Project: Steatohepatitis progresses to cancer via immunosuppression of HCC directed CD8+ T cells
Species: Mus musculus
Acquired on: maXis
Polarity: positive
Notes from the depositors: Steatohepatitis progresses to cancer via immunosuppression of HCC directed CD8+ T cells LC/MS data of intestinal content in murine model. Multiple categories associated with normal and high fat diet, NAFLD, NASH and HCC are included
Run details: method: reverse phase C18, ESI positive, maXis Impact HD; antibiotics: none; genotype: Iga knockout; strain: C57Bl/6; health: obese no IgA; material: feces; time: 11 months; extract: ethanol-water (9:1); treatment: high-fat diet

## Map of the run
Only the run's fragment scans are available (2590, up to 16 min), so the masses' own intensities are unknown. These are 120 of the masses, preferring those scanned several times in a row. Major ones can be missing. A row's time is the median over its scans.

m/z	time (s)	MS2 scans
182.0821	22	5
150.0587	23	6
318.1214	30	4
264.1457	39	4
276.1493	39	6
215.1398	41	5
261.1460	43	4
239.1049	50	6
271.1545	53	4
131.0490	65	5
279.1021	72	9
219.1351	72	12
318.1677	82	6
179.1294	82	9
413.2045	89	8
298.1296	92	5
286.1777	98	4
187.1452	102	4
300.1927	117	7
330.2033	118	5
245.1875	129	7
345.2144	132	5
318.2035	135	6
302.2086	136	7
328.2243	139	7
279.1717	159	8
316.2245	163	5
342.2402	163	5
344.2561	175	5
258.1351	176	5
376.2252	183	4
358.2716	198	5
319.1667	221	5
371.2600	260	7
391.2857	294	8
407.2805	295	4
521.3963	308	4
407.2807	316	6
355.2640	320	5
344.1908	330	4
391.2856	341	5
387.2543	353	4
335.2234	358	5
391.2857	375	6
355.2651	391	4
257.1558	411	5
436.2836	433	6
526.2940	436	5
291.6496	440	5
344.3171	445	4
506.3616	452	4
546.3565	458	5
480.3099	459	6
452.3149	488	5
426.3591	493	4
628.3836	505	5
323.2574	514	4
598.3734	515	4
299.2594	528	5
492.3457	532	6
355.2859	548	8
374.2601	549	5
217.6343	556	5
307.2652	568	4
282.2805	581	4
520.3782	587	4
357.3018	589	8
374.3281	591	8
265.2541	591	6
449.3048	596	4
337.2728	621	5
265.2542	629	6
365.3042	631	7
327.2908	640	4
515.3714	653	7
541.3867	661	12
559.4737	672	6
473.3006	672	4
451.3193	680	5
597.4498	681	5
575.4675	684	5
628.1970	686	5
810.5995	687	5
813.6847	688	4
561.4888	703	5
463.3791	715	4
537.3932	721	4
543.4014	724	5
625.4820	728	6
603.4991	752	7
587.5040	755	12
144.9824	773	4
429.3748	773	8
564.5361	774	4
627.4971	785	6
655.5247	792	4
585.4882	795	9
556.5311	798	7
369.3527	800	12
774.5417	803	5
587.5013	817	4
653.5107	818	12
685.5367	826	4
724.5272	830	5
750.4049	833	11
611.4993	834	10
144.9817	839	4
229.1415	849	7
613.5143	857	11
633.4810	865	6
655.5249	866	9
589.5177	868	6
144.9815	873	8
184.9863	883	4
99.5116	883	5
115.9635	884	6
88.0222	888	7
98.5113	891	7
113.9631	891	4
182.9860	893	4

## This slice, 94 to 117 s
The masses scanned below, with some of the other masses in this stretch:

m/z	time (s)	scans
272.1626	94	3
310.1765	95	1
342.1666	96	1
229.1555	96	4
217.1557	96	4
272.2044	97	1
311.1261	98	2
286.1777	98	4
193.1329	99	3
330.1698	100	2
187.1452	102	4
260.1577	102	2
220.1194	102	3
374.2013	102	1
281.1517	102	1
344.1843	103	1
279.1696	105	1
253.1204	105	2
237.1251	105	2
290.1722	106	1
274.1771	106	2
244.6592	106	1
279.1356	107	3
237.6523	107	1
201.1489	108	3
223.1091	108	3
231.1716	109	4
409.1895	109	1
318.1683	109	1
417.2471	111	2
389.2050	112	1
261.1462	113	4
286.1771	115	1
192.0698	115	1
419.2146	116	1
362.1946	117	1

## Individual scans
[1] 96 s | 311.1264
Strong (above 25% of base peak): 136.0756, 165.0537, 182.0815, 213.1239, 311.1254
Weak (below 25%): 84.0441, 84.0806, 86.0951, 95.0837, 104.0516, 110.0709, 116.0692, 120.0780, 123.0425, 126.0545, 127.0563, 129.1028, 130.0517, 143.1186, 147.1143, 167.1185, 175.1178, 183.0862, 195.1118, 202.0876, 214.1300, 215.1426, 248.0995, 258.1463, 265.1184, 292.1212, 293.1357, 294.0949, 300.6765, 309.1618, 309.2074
[M+H]+ of C14H18N2O6, probably Glutamyltyrosine, NC(CCC(=O)NC(Cc1ccc(O)cc1)C(=O)O)C(=O)O. Estimated probability 0.80.
Possible structures for C14H18N2O6 [M+H]+ (probability): Glutamyltyrosine, NC(CCC(=O)NC(Cc1ccc(O)cc1)C(=O)O)C(=O)O 80% | none of these 20%

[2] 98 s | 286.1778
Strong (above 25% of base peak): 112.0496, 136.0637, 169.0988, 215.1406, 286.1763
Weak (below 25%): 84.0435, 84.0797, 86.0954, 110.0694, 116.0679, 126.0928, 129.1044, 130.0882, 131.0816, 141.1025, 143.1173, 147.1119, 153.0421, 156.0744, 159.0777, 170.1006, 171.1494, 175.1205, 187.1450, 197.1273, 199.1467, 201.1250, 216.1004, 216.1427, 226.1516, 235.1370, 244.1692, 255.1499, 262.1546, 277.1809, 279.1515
C13H24N3O4+; most likely C13H23N3O4 as [M+H]+. No structure assigned. Estimated probability 0.75.
Possible structures for C13H23N3O4 [M+H]+ (probability): Ala-Pro-Val, CC(N)C(=O)N1CCCC1C(=O)NC(C(=O)O)C(C)C 24% | none of these 76%

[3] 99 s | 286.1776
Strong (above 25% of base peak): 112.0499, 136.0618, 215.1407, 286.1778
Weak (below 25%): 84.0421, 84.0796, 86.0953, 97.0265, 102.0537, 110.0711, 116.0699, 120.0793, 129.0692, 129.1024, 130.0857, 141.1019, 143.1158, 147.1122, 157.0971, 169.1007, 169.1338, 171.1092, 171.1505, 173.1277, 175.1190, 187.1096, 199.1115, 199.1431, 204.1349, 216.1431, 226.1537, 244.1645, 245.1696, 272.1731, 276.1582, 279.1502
Tentatively Ala-Pro-Val, CC(N)C(=O)N1CCCC1C(=O)NC(C(=O)O)C(C)C or a related isomer (C13H23N3O4, [M+H]+). Estimated probability 0.58. Likely class: Carboxylic acids and derivatives. This scan alone may not settle the call.

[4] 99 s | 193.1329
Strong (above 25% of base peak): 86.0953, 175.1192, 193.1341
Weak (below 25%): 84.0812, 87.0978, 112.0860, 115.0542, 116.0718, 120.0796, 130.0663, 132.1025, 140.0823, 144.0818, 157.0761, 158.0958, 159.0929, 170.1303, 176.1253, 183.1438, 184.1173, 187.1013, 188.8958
C11H17N2O+; most likely C11H16N2O as [M+H]+. No structure assigned. This scan alone may not settle the call. Estimated probability 0.72.

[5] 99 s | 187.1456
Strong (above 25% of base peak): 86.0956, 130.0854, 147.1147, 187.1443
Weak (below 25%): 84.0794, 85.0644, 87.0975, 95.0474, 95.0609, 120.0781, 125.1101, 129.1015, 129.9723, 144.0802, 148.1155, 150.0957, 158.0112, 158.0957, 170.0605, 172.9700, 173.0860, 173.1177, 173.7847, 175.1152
The ion is C9H19N2O2+. This scan alone may not settle the call. Estimated probability 0.94.

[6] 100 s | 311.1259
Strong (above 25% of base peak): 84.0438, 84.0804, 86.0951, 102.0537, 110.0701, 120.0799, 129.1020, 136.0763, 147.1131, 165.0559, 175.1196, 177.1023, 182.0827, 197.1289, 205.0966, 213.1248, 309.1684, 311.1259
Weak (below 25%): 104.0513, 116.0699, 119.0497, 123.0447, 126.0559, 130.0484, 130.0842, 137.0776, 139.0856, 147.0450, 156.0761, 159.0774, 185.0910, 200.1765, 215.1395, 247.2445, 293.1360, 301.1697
Tentatively alpha-Glutamyl-Tyrosine, NC(CCC(=O)O)C(=O)NC(Cc1ccc(O)cc1)C(=O)O or a related isomer (C14H18N2O6, [M+H]+). Estimated probability 0.65.

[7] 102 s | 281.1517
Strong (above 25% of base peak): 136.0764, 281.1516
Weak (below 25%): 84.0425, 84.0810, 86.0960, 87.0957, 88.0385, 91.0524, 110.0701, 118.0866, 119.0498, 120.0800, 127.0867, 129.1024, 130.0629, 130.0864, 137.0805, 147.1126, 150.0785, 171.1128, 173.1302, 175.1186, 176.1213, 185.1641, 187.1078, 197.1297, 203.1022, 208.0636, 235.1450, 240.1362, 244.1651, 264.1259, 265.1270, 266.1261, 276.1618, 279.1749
[M+H]+ of C14H20N2O4. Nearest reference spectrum Tyrosyl-Valine, CC(C)C(NC(=O)C(N)Cc1ccc(O)cc1)C(=O)O; the fit is partial, so an isomer is as likely.

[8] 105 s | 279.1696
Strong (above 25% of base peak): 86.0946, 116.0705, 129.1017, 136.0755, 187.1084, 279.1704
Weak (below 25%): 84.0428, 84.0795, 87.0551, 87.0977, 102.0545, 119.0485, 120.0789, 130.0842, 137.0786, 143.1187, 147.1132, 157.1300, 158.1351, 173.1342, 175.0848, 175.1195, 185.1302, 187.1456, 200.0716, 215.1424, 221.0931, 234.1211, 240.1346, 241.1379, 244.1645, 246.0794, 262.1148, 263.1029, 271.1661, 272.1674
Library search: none. No formula scored well. Small ions: 143.1187 C7H15N2O+, 116.0705 C5H10NO2+, 102.0545 C4H8NO2+, 87.0551 C3H7N2O+.

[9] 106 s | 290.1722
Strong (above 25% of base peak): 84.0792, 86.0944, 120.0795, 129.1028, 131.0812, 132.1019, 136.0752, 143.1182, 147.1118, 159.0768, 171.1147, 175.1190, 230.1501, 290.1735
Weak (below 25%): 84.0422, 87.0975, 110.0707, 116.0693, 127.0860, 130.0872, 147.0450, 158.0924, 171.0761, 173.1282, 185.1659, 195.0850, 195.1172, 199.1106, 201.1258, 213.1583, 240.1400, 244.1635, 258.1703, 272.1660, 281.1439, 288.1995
C12H24N3O5+; most likely C12H23N3O5 as [M+H]+. No structure assigned. Estimated probability 0.91.

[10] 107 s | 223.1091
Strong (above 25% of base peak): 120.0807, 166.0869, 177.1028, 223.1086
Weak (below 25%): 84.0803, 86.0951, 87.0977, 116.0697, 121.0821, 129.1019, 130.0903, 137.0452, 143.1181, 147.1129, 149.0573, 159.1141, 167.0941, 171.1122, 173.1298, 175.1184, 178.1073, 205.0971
Formula C11H14N2O3, ion [M+H]+. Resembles Glycyl-L-phenylalanine (NCC(=O)NC(Cc1ccccc1)C(=O)O) but not peak for peak; possibly an isomer.

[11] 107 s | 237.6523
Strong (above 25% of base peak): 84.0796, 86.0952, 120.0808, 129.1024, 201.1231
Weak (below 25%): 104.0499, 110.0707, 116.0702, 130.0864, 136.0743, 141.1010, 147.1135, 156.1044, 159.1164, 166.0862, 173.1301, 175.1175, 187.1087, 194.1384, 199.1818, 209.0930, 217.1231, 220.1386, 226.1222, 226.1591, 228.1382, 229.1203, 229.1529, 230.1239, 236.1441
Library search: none. No formula scored well.

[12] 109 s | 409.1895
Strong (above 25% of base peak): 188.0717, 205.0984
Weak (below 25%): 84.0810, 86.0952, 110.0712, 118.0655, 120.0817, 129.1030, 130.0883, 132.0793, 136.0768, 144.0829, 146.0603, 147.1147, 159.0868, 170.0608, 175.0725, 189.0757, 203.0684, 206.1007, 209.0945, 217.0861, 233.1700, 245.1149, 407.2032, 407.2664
The ion is C22H25N4O4+. Estimated probability 0.99.

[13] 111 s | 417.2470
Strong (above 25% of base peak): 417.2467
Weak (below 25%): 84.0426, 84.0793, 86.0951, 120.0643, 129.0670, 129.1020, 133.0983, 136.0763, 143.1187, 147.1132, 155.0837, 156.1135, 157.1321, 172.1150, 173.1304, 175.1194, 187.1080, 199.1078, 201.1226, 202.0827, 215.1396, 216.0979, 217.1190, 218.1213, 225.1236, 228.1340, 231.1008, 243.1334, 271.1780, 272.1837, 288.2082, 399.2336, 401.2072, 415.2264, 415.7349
C17H33N6O6+; most likely C17H32N6O6 as [M+H]+. No structure assigned. Estimated probability 0.75. Likely class: Polypeptides.
Possible structures for C17H32N6O6 [M+H]+ (probability): glutamylleucylarginine, CC(C)CC(NC(=O)C(N)CCC(=O)O)C(=O)NC(CCCN=C(N)N)C(=O)O 8% | CC(C)CC(NC(=O)CCC(N)C(=O)O)C(=O)NC(CCCN=C(N)N)C(=O)O 4% | CC(=O)OCC(N)C(=O)NC(CC(C)C)C(=O)NC(CCCN=C(N)N)C(=O)O (in silico) 3% | none of these 85%

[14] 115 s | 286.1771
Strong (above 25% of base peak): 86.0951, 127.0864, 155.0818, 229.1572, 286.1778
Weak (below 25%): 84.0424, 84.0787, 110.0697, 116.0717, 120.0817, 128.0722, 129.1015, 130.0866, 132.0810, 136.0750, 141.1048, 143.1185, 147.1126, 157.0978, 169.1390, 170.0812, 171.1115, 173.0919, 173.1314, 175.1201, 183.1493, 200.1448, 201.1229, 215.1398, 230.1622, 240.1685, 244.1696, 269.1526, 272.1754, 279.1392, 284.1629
C13H24N3O4+; most likely C13H23N3O4 as [M+H]+. No structure assigned. Estimated probability 0.97.

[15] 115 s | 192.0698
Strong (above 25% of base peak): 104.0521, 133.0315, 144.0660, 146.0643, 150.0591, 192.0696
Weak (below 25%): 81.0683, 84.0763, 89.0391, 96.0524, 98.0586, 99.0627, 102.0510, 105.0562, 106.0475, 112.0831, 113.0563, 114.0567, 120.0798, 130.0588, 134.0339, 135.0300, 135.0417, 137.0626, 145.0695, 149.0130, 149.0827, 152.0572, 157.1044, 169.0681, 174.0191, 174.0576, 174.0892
Neutral formula C7H13NO3S ([M+H]+); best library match N-acetyl-dl-methionine, SMILES C(C)(=O)NC(CCSC)C(=O)O. The isomer CCCC(=O)NC(CS)C(=O)O fits about as well.

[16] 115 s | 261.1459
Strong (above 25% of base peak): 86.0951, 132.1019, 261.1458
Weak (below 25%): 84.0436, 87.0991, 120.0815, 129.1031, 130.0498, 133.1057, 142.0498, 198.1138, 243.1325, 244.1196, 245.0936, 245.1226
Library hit: gamma-Glutamylleucine; C11H20N2O5; [M+H]+; C(CC(=O)NC(CC(C)C)C(=O)O)C(N)C(=O)O. No standard was run, so an isomer is possible.

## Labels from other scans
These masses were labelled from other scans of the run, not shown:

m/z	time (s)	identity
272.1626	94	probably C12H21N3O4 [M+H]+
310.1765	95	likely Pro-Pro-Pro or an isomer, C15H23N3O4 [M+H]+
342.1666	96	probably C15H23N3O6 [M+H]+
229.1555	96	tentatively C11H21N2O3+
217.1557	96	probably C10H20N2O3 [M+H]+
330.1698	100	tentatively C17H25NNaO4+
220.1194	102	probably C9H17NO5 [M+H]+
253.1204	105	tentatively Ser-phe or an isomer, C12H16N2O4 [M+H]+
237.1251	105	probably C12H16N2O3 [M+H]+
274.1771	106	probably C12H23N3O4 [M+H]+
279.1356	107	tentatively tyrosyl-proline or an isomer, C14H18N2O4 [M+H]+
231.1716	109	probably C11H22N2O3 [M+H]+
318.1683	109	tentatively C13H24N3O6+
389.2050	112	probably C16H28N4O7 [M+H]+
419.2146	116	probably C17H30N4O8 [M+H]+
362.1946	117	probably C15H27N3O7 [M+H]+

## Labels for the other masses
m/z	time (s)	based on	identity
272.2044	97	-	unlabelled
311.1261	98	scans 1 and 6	likely Glutamyltyrosine, C14H18N2O6 [M+H]+
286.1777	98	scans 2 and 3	tentatively Ala-Pro-Val or an isomer, C13H23N3O4 [M+H]+
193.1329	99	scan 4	probably C11H16N2O [M+H]+
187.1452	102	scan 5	probably C9H19N2O2+
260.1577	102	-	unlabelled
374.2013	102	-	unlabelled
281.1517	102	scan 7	tentatively Tyrosyl-Valine or an isomer, C14H20N2O4 [M+H]+
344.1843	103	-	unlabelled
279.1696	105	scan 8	unlabelled
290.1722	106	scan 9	probably C12H23N3O5 [M+H]+
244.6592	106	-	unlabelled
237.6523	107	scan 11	unlabelled
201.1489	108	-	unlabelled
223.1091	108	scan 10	tentatively Glycyl-L-phenylalanine or an isomer, C11H14N2O3 [M+H]+
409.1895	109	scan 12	C22H25N4O4+
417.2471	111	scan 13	probably C17H32N6O6 [M+H]+
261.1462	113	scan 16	putatively gamma-Glutamylleucine or an isomer, C11H20N2O5 [M+H]+
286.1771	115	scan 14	probably C13H23N3O4 [M+H]+
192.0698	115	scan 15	putatively N-acetyl-dl-methionine or an isomer, C7H13NO3S [M+H]+